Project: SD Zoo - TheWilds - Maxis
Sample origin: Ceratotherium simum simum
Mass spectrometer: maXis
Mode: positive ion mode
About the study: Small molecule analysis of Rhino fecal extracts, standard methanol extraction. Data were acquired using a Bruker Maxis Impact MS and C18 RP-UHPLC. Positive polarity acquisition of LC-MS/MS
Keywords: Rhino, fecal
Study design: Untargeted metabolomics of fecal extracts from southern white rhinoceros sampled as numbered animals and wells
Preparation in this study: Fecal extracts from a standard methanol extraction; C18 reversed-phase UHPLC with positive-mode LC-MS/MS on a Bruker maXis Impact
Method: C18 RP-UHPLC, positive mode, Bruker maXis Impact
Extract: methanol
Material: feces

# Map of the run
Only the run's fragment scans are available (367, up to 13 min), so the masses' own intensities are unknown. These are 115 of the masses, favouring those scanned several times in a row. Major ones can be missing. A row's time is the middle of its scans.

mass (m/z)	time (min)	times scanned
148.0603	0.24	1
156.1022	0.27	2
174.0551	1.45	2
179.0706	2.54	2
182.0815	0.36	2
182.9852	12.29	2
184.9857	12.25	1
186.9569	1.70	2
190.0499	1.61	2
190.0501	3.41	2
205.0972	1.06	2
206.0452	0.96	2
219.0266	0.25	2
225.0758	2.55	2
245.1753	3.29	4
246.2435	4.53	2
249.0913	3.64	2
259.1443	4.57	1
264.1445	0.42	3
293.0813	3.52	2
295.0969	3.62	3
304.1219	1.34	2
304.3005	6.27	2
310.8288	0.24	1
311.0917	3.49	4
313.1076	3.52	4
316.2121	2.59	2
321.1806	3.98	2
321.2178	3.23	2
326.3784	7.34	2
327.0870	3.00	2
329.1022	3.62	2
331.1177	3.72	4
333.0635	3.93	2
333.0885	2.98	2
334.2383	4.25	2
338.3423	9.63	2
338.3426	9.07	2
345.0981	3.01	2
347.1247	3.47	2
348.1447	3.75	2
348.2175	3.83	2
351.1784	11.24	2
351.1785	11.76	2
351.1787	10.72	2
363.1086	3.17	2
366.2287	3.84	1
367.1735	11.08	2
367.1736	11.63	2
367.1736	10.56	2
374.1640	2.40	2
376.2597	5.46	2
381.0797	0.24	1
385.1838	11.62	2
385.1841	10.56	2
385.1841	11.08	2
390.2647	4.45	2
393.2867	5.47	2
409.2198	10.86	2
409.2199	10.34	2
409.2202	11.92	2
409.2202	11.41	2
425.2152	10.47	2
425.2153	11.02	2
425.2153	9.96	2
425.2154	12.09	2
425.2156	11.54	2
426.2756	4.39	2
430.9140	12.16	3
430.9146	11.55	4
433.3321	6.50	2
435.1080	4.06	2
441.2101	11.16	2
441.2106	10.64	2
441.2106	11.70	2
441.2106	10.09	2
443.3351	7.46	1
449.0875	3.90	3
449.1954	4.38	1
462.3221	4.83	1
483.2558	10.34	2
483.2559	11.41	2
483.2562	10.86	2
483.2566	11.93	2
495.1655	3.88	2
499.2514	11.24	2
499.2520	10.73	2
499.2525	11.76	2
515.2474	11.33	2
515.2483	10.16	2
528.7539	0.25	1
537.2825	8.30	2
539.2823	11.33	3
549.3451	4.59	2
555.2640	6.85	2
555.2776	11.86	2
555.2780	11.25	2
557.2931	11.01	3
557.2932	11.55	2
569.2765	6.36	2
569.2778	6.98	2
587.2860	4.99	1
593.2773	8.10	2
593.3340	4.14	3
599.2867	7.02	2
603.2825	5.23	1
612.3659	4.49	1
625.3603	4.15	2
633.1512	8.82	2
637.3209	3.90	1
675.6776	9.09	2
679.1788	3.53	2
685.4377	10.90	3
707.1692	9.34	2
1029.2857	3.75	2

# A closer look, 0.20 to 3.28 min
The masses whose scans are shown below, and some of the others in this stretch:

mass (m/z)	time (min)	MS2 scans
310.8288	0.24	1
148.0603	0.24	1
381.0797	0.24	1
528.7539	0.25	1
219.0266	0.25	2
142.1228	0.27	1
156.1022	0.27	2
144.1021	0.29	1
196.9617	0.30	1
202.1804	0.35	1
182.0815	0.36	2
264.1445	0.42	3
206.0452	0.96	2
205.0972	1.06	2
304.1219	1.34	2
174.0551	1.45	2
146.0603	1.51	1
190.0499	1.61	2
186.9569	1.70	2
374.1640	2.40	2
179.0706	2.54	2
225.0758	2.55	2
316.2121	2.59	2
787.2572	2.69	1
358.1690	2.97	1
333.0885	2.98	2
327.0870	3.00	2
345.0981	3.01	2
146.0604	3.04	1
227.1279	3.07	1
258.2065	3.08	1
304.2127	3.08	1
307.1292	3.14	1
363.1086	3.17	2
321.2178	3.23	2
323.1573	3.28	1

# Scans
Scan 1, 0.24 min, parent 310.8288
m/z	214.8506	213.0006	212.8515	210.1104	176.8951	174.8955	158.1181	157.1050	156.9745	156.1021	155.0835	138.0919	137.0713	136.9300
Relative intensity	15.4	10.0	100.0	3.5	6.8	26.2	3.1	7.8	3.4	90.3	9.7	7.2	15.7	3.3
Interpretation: Likely inorganic or metal-containing ion. A better scan would help confirm this. (p = 0.78)

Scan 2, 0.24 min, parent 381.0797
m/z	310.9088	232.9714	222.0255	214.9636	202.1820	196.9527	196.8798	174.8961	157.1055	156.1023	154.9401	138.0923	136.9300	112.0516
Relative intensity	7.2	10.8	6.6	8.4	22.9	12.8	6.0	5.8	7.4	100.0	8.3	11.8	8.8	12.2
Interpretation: Small ions: 156.1023 C8H14NO2+, 138.0923 C8H12NO+.

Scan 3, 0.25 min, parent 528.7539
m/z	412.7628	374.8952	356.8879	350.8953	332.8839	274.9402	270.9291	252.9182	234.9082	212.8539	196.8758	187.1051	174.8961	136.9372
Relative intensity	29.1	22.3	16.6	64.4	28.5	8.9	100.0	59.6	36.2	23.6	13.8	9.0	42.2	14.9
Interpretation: Likely inorganic or metal-containing ion. (p = 0.65)

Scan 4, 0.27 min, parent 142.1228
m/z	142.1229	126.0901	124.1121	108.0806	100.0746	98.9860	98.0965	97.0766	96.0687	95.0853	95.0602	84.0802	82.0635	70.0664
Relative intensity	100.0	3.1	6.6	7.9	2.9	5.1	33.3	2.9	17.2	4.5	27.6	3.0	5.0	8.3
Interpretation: C8H16NO+; most likely C8H15NO as [M+H]+. No structure assigned.

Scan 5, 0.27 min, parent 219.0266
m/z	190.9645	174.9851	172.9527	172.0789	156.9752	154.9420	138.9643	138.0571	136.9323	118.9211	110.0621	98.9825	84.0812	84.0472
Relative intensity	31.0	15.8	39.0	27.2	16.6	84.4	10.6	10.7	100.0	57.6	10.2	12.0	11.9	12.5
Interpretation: Likely inorganic or metal-containing ion. (p = 0.80)

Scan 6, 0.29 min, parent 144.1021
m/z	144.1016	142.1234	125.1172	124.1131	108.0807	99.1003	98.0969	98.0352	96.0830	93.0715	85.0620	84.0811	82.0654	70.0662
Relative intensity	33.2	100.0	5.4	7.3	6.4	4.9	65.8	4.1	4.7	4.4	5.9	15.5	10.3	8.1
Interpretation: The ion is C7H14NO2+.

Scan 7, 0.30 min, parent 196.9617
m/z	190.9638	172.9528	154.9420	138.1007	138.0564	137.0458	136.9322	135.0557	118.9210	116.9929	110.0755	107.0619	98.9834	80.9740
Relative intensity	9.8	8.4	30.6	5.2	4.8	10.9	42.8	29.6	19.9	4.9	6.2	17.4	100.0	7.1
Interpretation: Likely inorganic or metal-containing ion. (p = 0.80)

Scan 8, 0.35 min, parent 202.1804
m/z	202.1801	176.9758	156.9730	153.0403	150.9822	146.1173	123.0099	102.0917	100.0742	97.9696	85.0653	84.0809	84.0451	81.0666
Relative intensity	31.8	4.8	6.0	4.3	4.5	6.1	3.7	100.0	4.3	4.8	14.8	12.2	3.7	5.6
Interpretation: Tentatively 4-Hydroxy-1-(2-hydroxyethyl)-2,2,6,6-tetramethylpiperidine, CC1(C)CC(O)CC(C)(C)N1CCO (C11H23NO2, [M+H]+). (p = 0.54).
Structure candidates for C11H23NO2 [M+H]+, most likely first:
  4-Hydroxy-1-(2-hydroxyethyl)-2,2,6,6-tetramethylpiperidine, CC1(C)CC(O)CC(C)(C)N1CCO (54%)
  2,2-diethyl-1-hydroxy-6,6-dimethylpiperidin-4-ol, CCC1(CC)CC(O)CC(C)(C)N1O (4%)
  1-(2-hydroxyethyl)-2,2,5,6-tetramethylpiperidin-4-ol, CC1C(O)CC(C)(C)N(CCO)C1C (4%)
  1-(1-hydroxyethyl)-2,2,6,6-tetramethylpiperidin-4-ol, CC(O)N1C(C)(C)CC(O)CC1(C)C (3%)
  1-hydroxy-2,2,6-trimethyl-6-propylpiperidin-4-ol, CCCC1(C)CC(O)CC(C)(C)N1O (3%)
  something else (32%)
Assigned peaks:
  202.1801 C11H24NO2+ (precursor)
  146.1173 C7H16NO2+
  102.0917 C5H12NO+
  85.0653 C5H9O+
  84.0809 C5H10N+

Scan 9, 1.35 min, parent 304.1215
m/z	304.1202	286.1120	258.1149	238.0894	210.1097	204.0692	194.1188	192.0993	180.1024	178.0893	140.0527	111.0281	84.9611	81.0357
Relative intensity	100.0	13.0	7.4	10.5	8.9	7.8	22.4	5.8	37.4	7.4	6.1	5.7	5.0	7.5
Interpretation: Formula candidates: C13H22NO5S+, score 0.63. The first would be C13H21NO5S as [M+H]+. If C13H22NO5S+: assigned ions: 286.1120 C13H20NO4S+, 258.1149 C12H20NO3S+, 238.0894 C12H16NO2S+, 204.0692 C8H14NO3S+, 194.1188 C11H16NO2+, 180.1024 C10H14NO2+, 178.0893 C7H16NO2S+, 140.0527 C7H10NS+, 111.0281 C2H7O5+. Neutral losses: H2O to 286.1120, CH2O2 to 258.1149.

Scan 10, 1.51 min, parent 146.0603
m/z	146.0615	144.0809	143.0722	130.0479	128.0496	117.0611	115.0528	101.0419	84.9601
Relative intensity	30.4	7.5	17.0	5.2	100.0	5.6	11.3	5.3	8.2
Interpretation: The ion is C9H8NO+. A better scan would help confirm this. (p = 0.98).
Assigned peaks:
  146.0615 C9H8NO+ (precursor)
  128.0496 C9H6N+

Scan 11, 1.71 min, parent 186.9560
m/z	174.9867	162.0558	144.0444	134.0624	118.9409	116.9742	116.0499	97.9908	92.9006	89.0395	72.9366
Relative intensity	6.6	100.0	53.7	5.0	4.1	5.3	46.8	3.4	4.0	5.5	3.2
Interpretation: Not annotated.

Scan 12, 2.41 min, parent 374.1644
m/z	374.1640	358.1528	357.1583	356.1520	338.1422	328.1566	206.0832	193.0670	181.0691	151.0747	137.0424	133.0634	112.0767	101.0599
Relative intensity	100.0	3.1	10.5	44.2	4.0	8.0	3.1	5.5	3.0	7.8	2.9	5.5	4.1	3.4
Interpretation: C17H28NO6S+; most likely C17H27NO6S as [M+H]+. No structure assigned. (p = 0.71).
Assigned peaks:
  374.1640 C17H28NO6S+ (precursor)
  356.1520 C17H26NO5S+
  338.1422 C17H24NO4S+
  328.1566 C16H26NO4S+
  181.0691 C10H13OS+
  151.0747 C9H11O2+
  137.0424 C8H9S+
  112.0767 C6H10NO+
  101.0599 C5H9O2+

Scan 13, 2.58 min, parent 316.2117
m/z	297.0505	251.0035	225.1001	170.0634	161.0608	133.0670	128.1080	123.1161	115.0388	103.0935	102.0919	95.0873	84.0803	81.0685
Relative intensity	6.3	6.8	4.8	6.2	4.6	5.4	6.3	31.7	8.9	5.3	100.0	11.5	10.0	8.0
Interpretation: C16H30NO5+; most likely C16H29NO5 as [M+H]+. No structure assigned. (p = 0.89).
Structure candidates for C16H29NO5 [M+H]+, most likely first:
  COC(=O)CCC(=O)OCCN1C(C)(C)CC(O)CC1(C)C (11%)
  CC1(C)CC(OC(=O)CCCC(=O)O)CC(C)(C)N1CCO (in silico) (3%)
  COC(=O)CCC(=O)OC1CC(C)(C)N(CCO)C(C)(C)C1 (in silico) (3%)
  something else (83%)
Assigned peaks:
  161.0608 C10H9O2+
  128.1080 C7H14NO+
  123.1161 C9H15+
  115.0388 C5H7O3+
  102.0919 C5H12NO+
  84.0803 C5H10N+

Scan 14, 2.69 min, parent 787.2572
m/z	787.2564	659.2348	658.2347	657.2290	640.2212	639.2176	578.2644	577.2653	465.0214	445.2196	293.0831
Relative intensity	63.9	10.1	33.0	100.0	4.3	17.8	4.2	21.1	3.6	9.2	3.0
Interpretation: Ion formula probably C31H44N6O16P+. (p = 0.86) Likely class: Organooxygen compounds.

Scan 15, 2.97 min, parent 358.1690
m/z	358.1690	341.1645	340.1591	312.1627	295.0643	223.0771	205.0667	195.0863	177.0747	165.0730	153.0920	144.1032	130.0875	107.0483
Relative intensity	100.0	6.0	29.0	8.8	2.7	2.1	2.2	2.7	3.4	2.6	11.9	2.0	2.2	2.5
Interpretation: C18H21FN5O2+; most likely C18H20FN5O2 as [M+H]+. No structure assigned. A better scan would help confirm this. (p = 0.70).
Assigned peaks:
  358.1690 C18H21FN5O2+ (precursor)
  340.1591 C18H19FN5O+
  312.1627 C17H19FN5+
  223.0771 C15H11O2+
  205.0667 C12H10FO2+
  153.0920 C9H13O2+

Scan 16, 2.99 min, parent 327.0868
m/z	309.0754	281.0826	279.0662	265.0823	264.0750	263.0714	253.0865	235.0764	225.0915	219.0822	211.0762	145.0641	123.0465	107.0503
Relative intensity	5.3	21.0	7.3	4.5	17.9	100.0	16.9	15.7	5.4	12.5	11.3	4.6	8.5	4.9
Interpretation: C18H15O6+; most likely C18H14O6 as [M+H]+. No structure assigned. (p = 0.84).
Assigned peaks:
  309.0754 C18H13O5+
  281.0826 C17H13O4+
  279.0662 C17H11O4+
  263.0714 C17H11O3+
  253.0865 C16H13O3+
  235.0764 C16H11O2+
  225.0915 C15H13O2+
  211.0762 C14H11O2+
  145.0641 C10H9O+
  107.0503 C7H7O+

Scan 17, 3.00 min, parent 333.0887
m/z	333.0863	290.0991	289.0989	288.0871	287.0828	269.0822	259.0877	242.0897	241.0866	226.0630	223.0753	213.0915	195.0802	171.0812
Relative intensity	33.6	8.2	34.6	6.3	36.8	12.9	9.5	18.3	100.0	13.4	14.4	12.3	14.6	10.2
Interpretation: Ion formula probably C19H13N2O4+. A better scan would help confirm this.

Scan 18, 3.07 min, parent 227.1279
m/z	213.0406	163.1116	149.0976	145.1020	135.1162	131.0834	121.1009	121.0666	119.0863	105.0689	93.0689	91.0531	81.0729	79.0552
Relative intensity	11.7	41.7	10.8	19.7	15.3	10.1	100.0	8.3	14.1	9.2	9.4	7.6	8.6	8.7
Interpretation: [M+H]+ of C12H18O4; a weak lead is 12-hydroxyjasmonic acid, O=C(O)CC1CCC(=O)C1CC=CCCO or something close to it. A better scan would help confirm this. (p = 0.65).
Structure candidates for C12H18O4 [M+H]+, most likely first:
  12-hydroxyjasmonic acid, O=C(O)CC1CCC(=O)C1CC=CCCO (49%)
  4'-hydroxyjasmonic acid, CC(O)C=CCC1C(=O)CCC1CC(=O)O (7%)
  8-hydroxyjasmonic acid, CCC=CC(O)C1C(=O)CCC1CC(=O)O (3%)
  something else (41%)
Assigned peaks:
  163.1116 C11H15O+
  145.1020 C11H13+
  135.1162 C10H15+
  121.1009 C9H13+
  119.0863 C9H11+
  79.0552 C6H7+

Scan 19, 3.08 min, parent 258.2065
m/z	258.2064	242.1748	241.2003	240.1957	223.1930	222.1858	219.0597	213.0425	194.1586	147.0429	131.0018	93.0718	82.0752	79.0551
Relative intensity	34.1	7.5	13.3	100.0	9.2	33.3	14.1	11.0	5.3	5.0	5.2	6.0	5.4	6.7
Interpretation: C14H28NO3+; most likely C14H27NO3 as [M+H]+. No structure assigned. (p = 0.90).
Assigned peaks:
  258.2064 C14H28NO3+ (precursor)
  242.1748 C13H24NO3+
  240.1957 C14H26NO2+
  222.1858 C14H24NO+
  79.0551 C6H7+

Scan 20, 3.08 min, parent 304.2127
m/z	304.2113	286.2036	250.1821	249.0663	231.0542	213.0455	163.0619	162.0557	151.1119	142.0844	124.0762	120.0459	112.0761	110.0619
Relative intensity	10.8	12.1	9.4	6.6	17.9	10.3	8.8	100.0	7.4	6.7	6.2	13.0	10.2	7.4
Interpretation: The ion is C15H30NO5+. A better scan would help confirm this.

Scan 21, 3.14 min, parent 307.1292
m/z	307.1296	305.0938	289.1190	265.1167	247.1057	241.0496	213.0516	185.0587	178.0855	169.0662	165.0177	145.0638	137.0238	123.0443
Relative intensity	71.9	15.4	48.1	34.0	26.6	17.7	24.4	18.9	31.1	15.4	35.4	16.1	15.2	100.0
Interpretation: Ion formula probably C15H19N2O5+. (p = 0.70).
Assigned peaks:
  307.1296 C15H19N2O5+ (precursor)
  289.1190 C15H17N2O4+
  213.0516 C8H9N2O5+
  178.0855 C10H12NO2+
  165.0177 C8H5O4+
  137.0238 C7H5O3+

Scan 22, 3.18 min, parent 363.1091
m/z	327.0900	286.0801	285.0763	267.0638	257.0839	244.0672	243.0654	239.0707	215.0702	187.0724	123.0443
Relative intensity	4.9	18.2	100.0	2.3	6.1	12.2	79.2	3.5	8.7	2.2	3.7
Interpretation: C18H19O8+; most likely C18H18O8 as [M+H]+. No structure assigned. (p = 0.86).
Assigned peaks:
  285.0763 C16H13O5+
  243.0654 C14H11O4+
  215.0702 C13H11O3+

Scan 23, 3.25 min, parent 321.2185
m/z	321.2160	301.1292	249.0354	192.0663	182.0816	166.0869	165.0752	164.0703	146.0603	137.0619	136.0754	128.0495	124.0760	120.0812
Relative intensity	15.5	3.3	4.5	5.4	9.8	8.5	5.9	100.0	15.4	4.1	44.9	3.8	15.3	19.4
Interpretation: Ion formula probably C18H29N2O3+. (p = 0.54).
Assigned peaks:
  321.2160 C18H29N2O3+ (precursor)
  192.0663 C10H10NO3+
  182.0816 C9H12NO3+
  166.0869 C9H12NO2+
  164.0703 C9H10NO2+
  146.0603 C9H8NO+
  136.0754 C8H10NO+
  124.0760 C7H10NO+
  120.0812 C8H10N+

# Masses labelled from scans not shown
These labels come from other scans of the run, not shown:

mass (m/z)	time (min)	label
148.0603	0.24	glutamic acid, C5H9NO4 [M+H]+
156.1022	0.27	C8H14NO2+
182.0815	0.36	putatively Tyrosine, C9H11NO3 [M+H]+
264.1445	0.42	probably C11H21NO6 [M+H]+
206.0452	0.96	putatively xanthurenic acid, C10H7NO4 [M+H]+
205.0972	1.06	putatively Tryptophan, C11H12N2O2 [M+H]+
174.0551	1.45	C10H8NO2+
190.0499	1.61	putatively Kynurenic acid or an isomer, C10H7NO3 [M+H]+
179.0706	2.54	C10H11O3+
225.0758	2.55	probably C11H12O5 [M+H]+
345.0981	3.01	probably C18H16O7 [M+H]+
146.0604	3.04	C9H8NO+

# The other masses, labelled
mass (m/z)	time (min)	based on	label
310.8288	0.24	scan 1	probably an inorganic or metal-containing ion
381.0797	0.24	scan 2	unknown
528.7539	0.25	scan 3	probably an inorganic or metal-containing ion
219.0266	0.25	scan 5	probably an inorganic or metal-containing ion
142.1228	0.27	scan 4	probably C8H15NO [M+H]+
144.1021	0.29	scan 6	probably C7H14NO2+
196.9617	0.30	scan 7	probably an inorganic or metal-containing ion
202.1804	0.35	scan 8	tentatively 4-Hydroxy-1-(2-hydroxyethyl)-2,2,6,6-tetramethylpiperidine, C11H23NO2 [M+H]+, usually a lab contaminant
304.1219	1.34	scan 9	unknown
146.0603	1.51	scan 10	probably C9H8NO+
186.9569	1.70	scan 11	unknown
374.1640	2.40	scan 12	probably C17H27NO6S [M+H]+
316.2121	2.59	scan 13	probably C16H29NO5 [M+H]+
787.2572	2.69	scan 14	tentatively C31H44N6O16P+
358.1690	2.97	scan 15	probably C18H20FN5O2 [M+H]+
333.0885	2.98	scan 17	tentatively C19H13N2O4+
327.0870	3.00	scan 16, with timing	probably [M+H-H2O]+ of the molecule that gives 345.0981 (C18H16O7)
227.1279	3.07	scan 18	tentatively 12-hydroxyjasmonic acid or an isomer, C12H18O4 [M+H]+
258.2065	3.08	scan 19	probably C14H27NO3 [M+H]+
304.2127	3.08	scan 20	probably C15H30NO5+
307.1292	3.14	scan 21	tentatively C15H19N2O5+
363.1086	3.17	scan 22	probably C18H18O8 [M+H]+
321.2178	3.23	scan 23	tentatively C18H29N2O3+
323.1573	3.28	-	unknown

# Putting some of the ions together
- At 3.01 min, 2 masses probably come from one molecule, C18H16O7: 345.0981 [M+H]+ and 327.0870 [M+H-H2O]+.